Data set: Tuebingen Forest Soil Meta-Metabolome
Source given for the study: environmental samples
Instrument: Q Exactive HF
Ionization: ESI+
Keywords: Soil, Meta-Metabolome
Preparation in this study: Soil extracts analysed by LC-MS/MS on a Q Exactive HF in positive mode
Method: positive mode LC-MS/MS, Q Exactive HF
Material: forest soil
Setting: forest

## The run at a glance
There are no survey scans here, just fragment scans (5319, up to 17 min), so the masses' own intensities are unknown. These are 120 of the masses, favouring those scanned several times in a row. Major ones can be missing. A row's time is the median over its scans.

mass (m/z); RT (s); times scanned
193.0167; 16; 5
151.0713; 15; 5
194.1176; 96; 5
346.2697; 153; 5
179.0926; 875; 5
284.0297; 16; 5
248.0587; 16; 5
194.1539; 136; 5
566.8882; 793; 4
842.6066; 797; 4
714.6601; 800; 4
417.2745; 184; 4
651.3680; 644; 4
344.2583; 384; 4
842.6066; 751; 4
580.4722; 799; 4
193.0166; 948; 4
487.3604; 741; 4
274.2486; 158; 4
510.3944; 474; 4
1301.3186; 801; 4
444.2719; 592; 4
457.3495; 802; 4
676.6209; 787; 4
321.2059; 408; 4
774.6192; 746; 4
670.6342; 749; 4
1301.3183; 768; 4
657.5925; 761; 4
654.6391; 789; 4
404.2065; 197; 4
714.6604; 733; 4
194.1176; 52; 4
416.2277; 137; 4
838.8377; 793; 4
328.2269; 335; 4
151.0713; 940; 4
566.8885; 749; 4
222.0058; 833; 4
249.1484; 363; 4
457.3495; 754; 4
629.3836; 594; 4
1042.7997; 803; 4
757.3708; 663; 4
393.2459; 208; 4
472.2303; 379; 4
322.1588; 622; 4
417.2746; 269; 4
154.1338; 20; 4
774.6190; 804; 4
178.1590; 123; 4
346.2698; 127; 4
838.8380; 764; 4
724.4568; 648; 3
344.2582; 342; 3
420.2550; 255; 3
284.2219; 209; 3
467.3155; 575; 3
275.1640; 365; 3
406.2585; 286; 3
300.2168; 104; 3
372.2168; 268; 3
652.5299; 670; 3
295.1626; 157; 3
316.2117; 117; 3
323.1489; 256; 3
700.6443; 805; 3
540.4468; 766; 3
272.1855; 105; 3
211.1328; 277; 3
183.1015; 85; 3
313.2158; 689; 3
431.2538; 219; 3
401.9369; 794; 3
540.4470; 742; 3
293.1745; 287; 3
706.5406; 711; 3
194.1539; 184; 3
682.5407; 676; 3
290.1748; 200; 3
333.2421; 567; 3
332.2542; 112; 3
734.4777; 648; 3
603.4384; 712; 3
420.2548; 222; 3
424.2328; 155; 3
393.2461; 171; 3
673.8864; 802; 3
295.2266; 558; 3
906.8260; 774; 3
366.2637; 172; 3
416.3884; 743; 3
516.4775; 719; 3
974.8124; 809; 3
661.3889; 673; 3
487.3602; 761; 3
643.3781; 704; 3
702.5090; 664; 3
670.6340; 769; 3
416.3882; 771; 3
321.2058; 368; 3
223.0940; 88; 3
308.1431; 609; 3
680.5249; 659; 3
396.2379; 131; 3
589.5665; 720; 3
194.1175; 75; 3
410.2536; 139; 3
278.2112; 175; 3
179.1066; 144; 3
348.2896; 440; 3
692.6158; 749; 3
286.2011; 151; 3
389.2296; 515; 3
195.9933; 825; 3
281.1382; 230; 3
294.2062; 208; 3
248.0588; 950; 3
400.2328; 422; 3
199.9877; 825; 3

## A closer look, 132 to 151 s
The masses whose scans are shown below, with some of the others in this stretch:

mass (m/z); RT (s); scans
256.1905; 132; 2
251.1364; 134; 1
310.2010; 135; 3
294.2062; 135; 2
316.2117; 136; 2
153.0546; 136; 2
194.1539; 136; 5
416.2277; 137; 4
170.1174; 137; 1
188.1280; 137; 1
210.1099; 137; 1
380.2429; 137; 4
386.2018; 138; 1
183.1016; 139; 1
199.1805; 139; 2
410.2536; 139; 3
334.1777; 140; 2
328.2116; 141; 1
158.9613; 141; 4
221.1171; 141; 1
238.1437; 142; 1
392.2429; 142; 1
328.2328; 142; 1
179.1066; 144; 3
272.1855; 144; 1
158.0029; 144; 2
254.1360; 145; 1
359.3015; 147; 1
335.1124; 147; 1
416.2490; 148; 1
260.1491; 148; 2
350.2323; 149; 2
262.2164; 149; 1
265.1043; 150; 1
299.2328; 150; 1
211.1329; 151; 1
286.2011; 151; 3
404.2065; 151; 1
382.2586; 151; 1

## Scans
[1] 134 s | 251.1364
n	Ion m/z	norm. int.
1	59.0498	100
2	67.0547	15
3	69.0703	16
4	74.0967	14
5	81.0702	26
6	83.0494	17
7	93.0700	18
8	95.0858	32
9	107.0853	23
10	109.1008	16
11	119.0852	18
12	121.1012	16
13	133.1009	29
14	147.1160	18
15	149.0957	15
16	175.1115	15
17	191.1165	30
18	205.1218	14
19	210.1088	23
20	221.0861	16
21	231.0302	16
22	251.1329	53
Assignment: Losses from the precursor: C2H4O2 to 191.1165. Low-mass fragments fit 107.0853 C8H11+, 95.0858 C7H11+, 93.0700 C7H9+, 83.0494 C5H7O+, 81.0702 C6H9+, 74.0967 C4H12N+, 69.0703 C5H9+, 67.0547 C5H7+.

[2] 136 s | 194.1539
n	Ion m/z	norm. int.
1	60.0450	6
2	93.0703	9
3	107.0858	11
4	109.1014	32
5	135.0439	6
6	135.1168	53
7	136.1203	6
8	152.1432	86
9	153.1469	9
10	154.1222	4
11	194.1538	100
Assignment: The ion is C12H20NO+. Estimated probability 0.96.
Peak assignments: 194.1538 C12H20NO+ precursor; 154.1222 C9H16NO+; 152.1432 C10H18N+; 109.1014 C8H13+; 107.0858 C8H11+; 93.0703 C7H9+; 60.0450 C2H6NO+

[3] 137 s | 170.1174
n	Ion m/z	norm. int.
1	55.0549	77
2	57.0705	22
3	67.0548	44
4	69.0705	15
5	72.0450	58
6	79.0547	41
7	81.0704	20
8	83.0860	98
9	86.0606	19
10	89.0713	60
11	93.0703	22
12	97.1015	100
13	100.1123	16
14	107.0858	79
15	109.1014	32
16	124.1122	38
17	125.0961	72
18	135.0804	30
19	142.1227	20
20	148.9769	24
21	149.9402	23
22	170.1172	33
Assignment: The ion is C9H16NO2+. Estimated probability 0.99.
Peak assignments: 170.1172 C9H16NO2+ precursor; 142.1227 C8H16NO+; 135.0804 C9H11O+; 125.0961 C8H13O+; 124.1122 C8H14N+; 109.1014 C8H13+; 107.0858 C8H11+; 100.1123 C6H14N+; 97.1015 C7H13+; 93.0703 C7H9+; 86.0606 C4H8NO+; 83.0860 C6H11+; 81.0704 C6H9+; 79.0547 C6H7+; 72.0450 C3H6NO+; 69.0705 C5H9+; 67.0548 C5H7+; 57.0705 C4H9+; 55.0549 C4H7+

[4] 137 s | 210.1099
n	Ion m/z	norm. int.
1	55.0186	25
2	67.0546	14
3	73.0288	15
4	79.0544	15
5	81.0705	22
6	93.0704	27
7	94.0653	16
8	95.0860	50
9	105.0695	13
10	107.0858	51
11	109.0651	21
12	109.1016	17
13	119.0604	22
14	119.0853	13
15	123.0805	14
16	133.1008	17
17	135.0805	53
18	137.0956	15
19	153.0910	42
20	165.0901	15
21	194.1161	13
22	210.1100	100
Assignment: The ion is C9H17NNaO3+. Another ion of the same compound would help confirm this. Estimated probability 0.96.
Peak assignments: 210.1100 C9H17NNaO3+ precursor; 153.0910 C9H13O2+; 137.0956 C9H13O+; 135.0805 C9H11O+; 123.0805 C8H11O+; 119.0853 C9H11+; 109.1016 C8H13+; 109.0651 C7H9O+; 107.0858 C8H11+; 105.0695 C8H9+; 95.0860 C7H11+; 94.0653 C6H8N+; 93.0704 C7H9+; 81.0705 C6H9+; 79.0544 C6H7+; 73.0288 C3H5O2+; 67.0546 C5H7+; 55.0186 C3H3O+

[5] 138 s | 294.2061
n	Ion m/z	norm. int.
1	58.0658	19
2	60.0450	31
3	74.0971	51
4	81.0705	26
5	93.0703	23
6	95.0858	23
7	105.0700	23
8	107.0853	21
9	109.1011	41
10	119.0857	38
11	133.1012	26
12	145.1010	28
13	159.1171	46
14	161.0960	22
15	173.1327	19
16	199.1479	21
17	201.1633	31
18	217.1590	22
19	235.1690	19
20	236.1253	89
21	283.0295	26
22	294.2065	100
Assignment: The ion is C17H28NO3+. Estimated probability 1.00.
Peak assignments: 294.2065 C17H28NO3+ precursor; 235.1690 C15H23O2+; 217.1590 C15H21O+; 201.1633 C15H21+; 199.1479 C15H19+; 161.0960 C11H13O+; 119.0857 C9H11+; 109.1011 C8H13+; 107.0853 C8H11+; 105.0700 C8H9+; 95.0858 C7H11+; 93.0703 C7H9+; 81.0705 C6H9+

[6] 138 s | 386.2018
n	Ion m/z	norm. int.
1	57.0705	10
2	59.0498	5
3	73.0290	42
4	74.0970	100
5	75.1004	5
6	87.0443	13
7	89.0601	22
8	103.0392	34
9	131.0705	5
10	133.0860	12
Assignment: Formula candidates: C15H32NO10+ 0.89. If C15H32NO10+: fragments: 131.0705 C6H11O3+, 103.0392 C4H7O3+, 89.0601 C4H9O2+, 87.0443 C4H7O2+, 73.0290 C3H5O2+, 59.0498 C3H7O+, 57.0705 C4H9+.

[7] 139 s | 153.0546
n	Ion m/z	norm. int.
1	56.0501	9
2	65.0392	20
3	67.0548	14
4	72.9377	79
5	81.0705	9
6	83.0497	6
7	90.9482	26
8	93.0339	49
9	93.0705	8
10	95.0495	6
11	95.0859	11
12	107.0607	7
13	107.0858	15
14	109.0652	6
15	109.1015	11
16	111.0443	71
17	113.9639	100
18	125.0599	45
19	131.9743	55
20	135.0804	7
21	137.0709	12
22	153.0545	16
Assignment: The ion is C8H9O3+. Much of the strong signal is not assigned to this ion.

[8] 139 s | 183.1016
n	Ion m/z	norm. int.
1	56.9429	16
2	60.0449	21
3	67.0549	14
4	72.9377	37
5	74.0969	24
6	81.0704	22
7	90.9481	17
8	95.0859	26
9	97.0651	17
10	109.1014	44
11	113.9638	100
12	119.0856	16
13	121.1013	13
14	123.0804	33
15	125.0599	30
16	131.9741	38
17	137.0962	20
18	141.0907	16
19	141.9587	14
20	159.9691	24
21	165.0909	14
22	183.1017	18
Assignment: Likely formula C10H14O3 ([M+H]+, ion C10H15O3+).

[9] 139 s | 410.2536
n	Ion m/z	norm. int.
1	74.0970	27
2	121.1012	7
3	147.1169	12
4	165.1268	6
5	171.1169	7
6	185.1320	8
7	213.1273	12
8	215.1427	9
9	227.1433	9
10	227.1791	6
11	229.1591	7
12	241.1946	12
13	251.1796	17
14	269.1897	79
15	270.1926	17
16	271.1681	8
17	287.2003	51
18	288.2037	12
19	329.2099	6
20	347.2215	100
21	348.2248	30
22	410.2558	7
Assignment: The ion is C22H36NO6+. Estimated probability 0.99.
Peak assignments: 410.2558 C22H36NO6+ precursor; 347.2215 C21H31O4+; 287.2003 C19H27O2+; 269.1897 C19H25O+; 251.1796 C19H23+; 241.1946 C18H25+; 229.1591 C16H21O+; 227.1791 C17H23+; 215.1427 C15H19O+; 213.1273 C15H17O+; 185.1320 C14H17+; 171.1169 C13H15+; 165.1268 C11H17O+

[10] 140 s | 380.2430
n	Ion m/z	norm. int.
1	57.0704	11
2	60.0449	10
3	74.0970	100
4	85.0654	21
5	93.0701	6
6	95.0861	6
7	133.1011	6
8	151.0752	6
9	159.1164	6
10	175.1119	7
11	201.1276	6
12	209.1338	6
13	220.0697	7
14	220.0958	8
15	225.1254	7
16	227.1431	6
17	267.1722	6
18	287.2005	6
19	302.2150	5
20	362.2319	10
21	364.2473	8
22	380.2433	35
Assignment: The ion is C21H34NO5+. Estimated probability 0.99.
Peak assignments: 380.2433 C21H34NO5+ precursor; 287.2005 C19H27O2+; 201.1276 C14H17O+; 175.1119 C12H15O+; 151.0752 C9H11O2+; 95.0861 C7H11+; 93.0701 C7H9+; 85.0654 C5H9O+; 74.0970 C4H12N+; 60.0449 C2H6NO+; 57.0704 C4H9+

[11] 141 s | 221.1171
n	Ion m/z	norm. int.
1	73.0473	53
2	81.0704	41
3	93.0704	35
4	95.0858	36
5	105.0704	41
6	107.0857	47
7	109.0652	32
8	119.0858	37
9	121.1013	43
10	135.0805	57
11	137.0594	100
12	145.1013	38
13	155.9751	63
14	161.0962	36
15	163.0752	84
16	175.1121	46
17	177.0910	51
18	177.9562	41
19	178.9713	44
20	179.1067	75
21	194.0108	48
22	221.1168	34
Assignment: Likely formula C13H16O3 ([M+H]+, ion C13H17O3+). Estimated probability 0.84.
Peak assignments: 221.1168 C13H17O3+ precursor; 179.1067 C11H15O2+; 177.0910 C11H13O2+; 175.1121 C12H15O+; 163.0752 C10H11O2+; 161.0962 C11H13O+; 137.0594 C8H9O2+; 135.0805 C9H11O+; 119.0858 C9H11+; 109.0652 C7H9O+; 107.0857 C8H11+; 105.0704 C8H9+; 95.0858 C7H11+; 93.0704 C7H9+; 81.0704 C6H9+

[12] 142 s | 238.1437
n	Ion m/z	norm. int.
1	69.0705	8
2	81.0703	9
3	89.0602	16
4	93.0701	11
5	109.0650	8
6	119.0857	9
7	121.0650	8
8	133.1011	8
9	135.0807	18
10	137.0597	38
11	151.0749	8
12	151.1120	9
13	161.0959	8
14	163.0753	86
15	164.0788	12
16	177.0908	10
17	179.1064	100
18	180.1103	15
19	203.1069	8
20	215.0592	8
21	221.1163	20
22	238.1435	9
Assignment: Appears at about the same time as scan 11, and together they fit one molecule, C13H16O3, as [M+H]+ there and [M+NH4]+ here. The ion is then C13H20NO3+.
Ranked candidates for C13H16O3 [M+NH4]+: 0.07 CC(=O)C=CC12OC1(C)C=CC(=O)C2(C)C; 0.03 2,3,5-trimethyl-6-(3-oxobutyl)cyclohexa-2,5-diene-1,4-dione, CC(=O)CCC1=C(C)C(=O)C(C)=C(C)C1=O; 0.90 something else
Peak assignments: 238.1435 C13H20NO3+ precursor; 203.1069 C13H15O2+; 179.1064 C11H15O2+; 177.0908 C11H13O2+; 163.0753 C10H11O2+; 161.0959 C11H13O+; 151.1120 C10H15O+; 151.0749 C9H11O2+; 137.0597 C8H9O2+; 135.0807 C9H11O+; 121.0650 C8H9O+; 119.0857 C9H11+; 109.0650 C7H9O+; 93.0701 C7H9+; 81.0703 C6H9+; 69.0705 C5H9+

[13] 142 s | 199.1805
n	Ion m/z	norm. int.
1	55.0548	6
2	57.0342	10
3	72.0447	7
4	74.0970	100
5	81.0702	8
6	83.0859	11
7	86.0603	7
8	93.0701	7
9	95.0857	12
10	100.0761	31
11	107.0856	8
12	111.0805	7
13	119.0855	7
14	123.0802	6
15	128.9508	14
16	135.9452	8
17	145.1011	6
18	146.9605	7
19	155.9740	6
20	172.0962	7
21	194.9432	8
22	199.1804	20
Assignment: Likely formula C11H22N2O ([M+H]+, ion C11H23N2O+). Estimated probability 0.91. Likely class: Organic carbonic acids and derivatives.
Ranked candidates for C11H22N2O [M+H]+: 0.45 3-cyclohexyl-1,1-diethylurea, CCN(CC)C(=O)NC1CCCCC1; 0.55 something else
Peak assignments: 199.1804 C11H23N2O+ precursor; 111.0805 C7H11O+; 107.0856 C8H11+; 100.0761 C5H10NO+; 95.0857 C7H11+; 93.0701 C7H9+; 86.0603 C4H8NO+; 83.0859 C6H11+; 81.0702 C6H9+; 74.0970 C4H12N+; 72.0447 C3H6NO+; 57.0342 C3H5O+; 55.0548 C4H7+

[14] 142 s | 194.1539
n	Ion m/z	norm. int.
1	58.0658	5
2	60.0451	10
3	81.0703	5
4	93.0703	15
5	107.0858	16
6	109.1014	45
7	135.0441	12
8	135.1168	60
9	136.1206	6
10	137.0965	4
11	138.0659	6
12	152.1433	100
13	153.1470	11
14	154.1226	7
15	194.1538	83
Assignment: The ion is C12H20NO+. Estimated probability 0.96.
Peak assignments: 194.1538 C12H20NO+ precursor; 154.1226 C9H16NO+; 152.1433 C10H18N+; 137.0965 C9H13O+; 109.1014 C8H13+; 107.0858 C8H11+; 93.0703 C7H9+; 81.0703 C6H9+; 60.0451 C2H6NO+; 58.0658 C3H8N+

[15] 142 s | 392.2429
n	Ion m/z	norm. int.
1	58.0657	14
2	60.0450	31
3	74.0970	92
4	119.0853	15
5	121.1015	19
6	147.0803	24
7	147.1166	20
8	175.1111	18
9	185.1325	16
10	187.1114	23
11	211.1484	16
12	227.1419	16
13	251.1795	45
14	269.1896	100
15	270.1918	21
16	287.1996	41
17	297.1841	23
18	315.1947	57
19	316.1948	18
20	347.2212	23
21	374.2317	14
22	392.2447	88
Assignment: The ion is C22H34NO5+. Estimated probability 1.00. Likely class: Prenol lipids.
Peak assignments: 392.2447 C22H34NO5+ precursor; 347.2212 C21H31O4+; 269.1896 C19H25O+; 251.1795 C19H23+; 211.1484 C16H19+; 187.1114 C13H15O+; 185.1325 C14H17+; 175.1111 C12H15O+; 147.0803 C10H11O+; 119.0853 C9H11+

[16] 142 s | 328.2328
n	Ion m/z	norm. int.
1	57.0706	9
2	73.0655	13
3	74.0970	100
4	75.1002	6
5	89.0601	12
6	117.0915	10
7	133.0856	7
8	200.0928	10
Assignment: The ion is C14H34NO7+. Estimated probability 0.99. Likely class: Organooxygen compounds.
Peak assignments: 117.0915 C6H13O2+; 89.0601 C4H9O2+; 73.0655 C4H9O+; 57.0706 C4H9+

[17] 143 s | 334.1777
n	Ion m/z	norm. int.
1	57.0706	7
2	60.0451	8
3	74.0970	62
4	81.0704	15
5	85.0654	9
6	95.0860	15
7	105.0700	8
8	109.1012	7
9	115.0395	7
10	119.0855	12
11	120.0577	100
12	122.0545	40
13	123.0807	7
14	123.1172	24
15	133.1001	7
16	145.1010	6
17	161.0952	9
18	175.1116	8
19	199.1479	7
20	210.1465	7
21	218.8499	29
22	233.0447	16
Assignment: Likely formula C16H28ClNO4 ([M+H]+, ion C16H29ClNO4+). A better scan would help confirm this. Estimated probability 0.71.
Ranked candidates for C16H28ClNO4 [M+H]+: 0.10 CC1(C)CC(OC(=O)CCCC(=O)O)CC(C)(C)N1CCCl (in silico); 0.90 something else
Peak assignments: 199.1479 C15H19+; 175.1116 C12H15O+; 123.0807 C8H11O+; 120.0577 C5H11ClN+; 119.0855 C9H11+; 115.0395 C5H7O3+; 109.1012 C8H13+; 105.0700 C8H9+; 95.0860 C7H11+; 85.0654 C5H9O+; 81.0704 C6H9+; 74.0970 C4H12N+; 60.0451 C2H6NO+; 57.0706 C4H9+

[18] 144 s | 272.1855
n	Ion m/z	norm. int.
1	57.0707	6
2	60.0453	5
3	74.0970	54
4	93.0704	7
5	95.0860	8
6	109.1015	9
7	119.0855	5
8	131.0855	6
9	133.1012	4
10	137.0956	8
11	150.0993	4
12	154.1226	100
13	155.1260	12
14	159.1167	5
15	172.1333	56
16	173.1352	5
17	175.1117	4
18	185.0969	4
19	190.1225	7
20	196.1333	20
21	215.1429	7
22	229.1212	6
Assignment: [M+H]+ of C14H25NO4; best candidate, uncertain: CC(C)(C)OC(=O)NCC1(CC(=O)O)CCCCC1. Estimated probability 0.63.
Ranked candidates for C14H25NO4 [M+H]+: 0.63 CC(C)(C)OC(=O)NCC1(CC(=O)O)CCCCC1; 0.37 something else
Peak assignments: 196.1333 C11H18NO2+; 190.1225 C12H16NO+; 175.1117 C12H15O+; 172.1333 C9H18NO2+; 154.1226 C9H16NO+; 137.0956 C9H13O+; 119.0855 C9H11+; 109.1015 C8H13+; 95.0860 C7H11+; 93.0704 C7H9+; 74.0970 C4H12N+; 60.0453 C2H6NO+; 57.0707 C4H9+

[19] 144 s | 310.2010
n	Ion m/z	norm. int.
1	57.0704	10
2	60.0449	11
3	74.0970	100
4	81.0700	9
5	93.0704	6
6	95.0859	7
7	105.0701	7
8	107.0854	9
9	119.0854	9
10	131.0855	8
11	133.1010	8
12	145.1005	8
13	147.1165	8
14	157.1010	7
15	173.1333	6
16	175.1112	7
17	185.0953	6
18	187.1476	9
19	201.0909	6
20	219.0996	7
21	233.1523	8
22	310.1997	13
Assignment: The ion is C17H28NO4+. Estimated probability 1.00.
Peak assignments: 310.1997 C17H28NO4+ precursor; 187.1476 C14H19+; 175.1112 C12H15O+; 157.1010 C12H13+; 119.0854 C9H11+; 107.0854 C8H11+; 105.0701 C8H9+; 95.0859 C7H11+; 93.0704 C7H9+; 81.0700 C6H9+; 57.0704 C4H9+

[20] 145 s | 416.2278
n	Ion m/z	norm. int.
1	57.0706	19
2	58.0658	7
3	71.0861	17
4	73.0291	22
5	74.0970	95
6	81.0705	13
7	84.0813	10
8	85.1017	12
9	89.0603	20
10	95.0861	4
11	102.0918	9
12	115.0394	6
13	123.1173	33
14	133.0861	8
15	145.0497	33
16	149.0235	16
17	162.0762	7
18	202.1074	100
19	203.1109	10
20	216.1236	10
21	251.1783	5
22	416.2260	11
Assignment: Tentative composition C20H34NO8+. Estimated probability 0.51.
Peak assignments: 416.2260 C20H34NO8+ precursor; 216.1236 C10H18NO4+; 202.1074 C9H16NO4+; 162.0762 C6H12NO4+; 149.0235 C8H5O3+; 145.0497 C6H9O4+; 115.0394 C5H7O3+; 102.0918 C5H12NO+; 95.0861 C7H11+; 89.0603 C4H9O2+; 85.1017 C6H13+; 84.0813 C5H10N+; 81.0705 C6H9+; 74.0970 C4H12N+; 73.0291 C3H5O2+; 71.0861 C5H11+; 58.0658 C3H8N+; 57.0706 C4H9+

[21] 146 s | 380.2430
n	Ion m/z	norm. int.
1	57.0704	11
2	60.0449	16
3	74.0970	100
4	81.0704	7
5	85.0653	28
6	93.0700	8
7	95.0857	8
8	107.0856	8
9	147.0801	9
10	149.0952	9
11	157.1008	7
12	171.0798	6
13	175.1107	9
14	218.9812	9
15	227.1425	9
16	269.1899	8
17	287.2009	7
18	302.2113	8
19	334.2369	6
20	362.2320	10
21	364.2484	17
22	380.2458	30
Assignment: The ion is C21H34NO5+. Estimated probability 0.99.
Peak assignments: 380.2458 C21H34NO5+ precursor; 302.2113 C19H28NO2+; 287.2009 C19H27O2+; 269.1899 C19H25O+; 171.0798 C12H11O+; 157.1008 C12H13+; 147.0801 C10H11O+; 107.0856 C8H11+; 95.0857 C7H11+; 93.0700 C7H9+; 85.0653 C5H9O+; 81.0704 C6H9+; 74.0970 C4H12N+; 60.0449 C2H6NO+; 57.0704 C4H9+

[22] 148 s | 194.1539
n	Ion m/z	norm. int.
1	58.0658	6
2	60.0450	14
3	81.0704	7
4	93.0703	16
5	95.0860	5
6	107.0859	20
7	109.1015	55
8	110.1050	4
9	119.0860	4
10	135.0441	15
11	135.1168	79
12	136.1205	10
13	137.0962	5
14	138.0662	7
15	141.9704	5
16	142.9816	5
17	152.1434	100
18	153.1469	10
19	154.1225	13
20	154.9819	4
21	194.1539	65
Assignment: The ion is C12H20NO+. Estimated probability 0.96.
Peak assignments: 194.1539 C12H20NO+ precursor; 154.1225 C9H16NO+; 152.1434 C10H18N+; 137.0962 C9H13O+; 119.0860 C9H11+; 109.1015 C8H13+; 107.0859 C8H11+; 95.0860 C7H11+; 93.0703 C7H9+; 81.0704 C6H9+; 60.0450 C2H6NO+; 58.0658 C3H8N+

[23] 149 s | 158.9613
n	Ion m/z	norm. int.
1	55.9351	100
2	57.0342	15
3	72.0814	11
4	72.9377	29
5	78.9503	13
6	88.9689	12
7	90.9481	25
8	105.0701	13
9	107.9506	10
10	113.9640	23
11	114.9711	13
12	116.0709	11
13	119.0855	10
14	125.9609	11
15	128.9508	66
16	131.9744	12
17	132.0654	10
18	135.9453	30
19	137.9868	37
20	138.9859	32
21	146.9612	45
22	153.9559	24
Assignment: Likely salt cluster ion. Estimated probability 0.80.

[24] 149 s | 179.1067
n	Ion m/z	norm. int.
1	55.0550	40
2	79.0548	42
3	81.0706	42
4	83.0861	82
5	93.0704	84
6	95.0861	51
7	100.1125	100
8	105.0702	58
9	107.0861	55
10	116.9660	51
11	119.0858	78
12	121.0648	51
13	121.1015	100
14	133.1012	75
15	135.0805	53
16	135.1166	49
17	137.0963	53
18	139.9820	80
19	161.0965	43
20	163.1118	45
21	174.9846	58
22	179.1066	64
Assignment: Likely formula C11H14O2 ([M+H]+, ion C11H15O2+). Estimated probability 0.92.
Peak assignments: 179.1066 C11H15O2+ precursor; 161.0965 C11H13O+; 137.0963 C9H13O+; 135.0805 C9H11O+; 121.0648 C8H9O+; 119.0858 C9H11+; 107.0861 C8H11+; 105.0702 C8H9+; 95.0861 C7H11+; 93.0704 C7H9+; 83.0861 C6H11+; 81.0706 C6H9+; 79.0548 C6H7+; 55.0550 C4H7+

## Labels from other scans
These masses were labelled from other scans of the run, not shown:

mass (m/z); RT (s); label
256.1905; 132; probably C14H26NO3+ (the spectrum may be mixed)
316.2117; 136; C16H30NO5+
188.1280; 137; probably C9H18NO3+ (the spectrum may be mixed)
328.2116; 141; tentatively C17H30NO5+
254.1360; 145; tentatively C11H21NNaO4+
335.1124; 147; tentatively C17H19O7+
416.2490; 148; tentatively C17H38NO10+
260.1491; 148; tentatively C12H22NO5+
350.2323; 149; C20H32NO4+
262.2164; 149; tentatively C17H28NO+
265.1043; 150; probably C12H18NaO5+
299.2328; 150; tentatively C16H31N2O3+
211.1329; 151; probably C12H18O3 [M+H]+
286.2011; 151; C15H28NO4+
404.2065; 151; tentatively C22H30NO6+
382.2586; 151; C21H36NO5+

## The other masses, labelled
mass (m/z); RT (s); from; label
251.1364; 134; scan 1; unassigned
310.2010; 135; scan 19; C17H28NO4+
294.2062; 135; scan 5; C17H28NO3+
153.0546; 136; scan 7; probably C8H9O3+ (the spectrum may be mixed)
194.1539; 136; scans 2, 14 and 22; C12H20NO+
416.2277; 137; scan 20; tentatively C20H34NO8+
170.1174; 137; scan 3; C9H16NO2+
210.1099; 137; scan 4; probably C9H17NNaO3+
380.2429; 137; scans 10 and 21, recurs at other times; C21H34NO5+ (perhaps background, or a peak's tail)
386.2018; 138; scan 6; unassigned
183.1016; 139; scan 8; probably C10H14O3 [M+H]+
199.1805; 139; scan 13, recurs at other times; probably C11H22N2O [M+H]+ (perhaps background, or a peak's tail)
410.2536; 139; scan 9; C22H36NO6+
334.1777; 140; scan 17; probably C16H28ClNO4 [M+H]+
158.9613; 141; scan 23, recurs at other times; probably a salt cluster ion (perhaps background, or a peak's tail)
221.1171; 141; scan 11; probably C13H16O3 [M+H]+
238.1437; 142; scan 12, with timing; probably [M+NH4]+ of the molecule that gives 221.1171 (C13H16O3)
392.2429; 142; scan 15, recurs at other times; C22H34NO5+ (perhaps background, or a peak's tail)
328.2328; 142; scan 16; C14H34NO7+
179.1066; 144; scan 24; probably C11H14O2 [M+H]+
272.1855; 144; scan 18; tentatively CC(C)(C)OC(=O)NCC1(CC(=O)O)CCCCC1, C14H25NO4 [M+H]+
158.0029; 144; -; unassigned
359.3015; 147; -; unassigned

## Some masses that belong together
- At 141 s, 2 masses probably come from one molecule, C13H16O3: 221.1171 [M+H]+ and 238.1437 [M+NH4]+.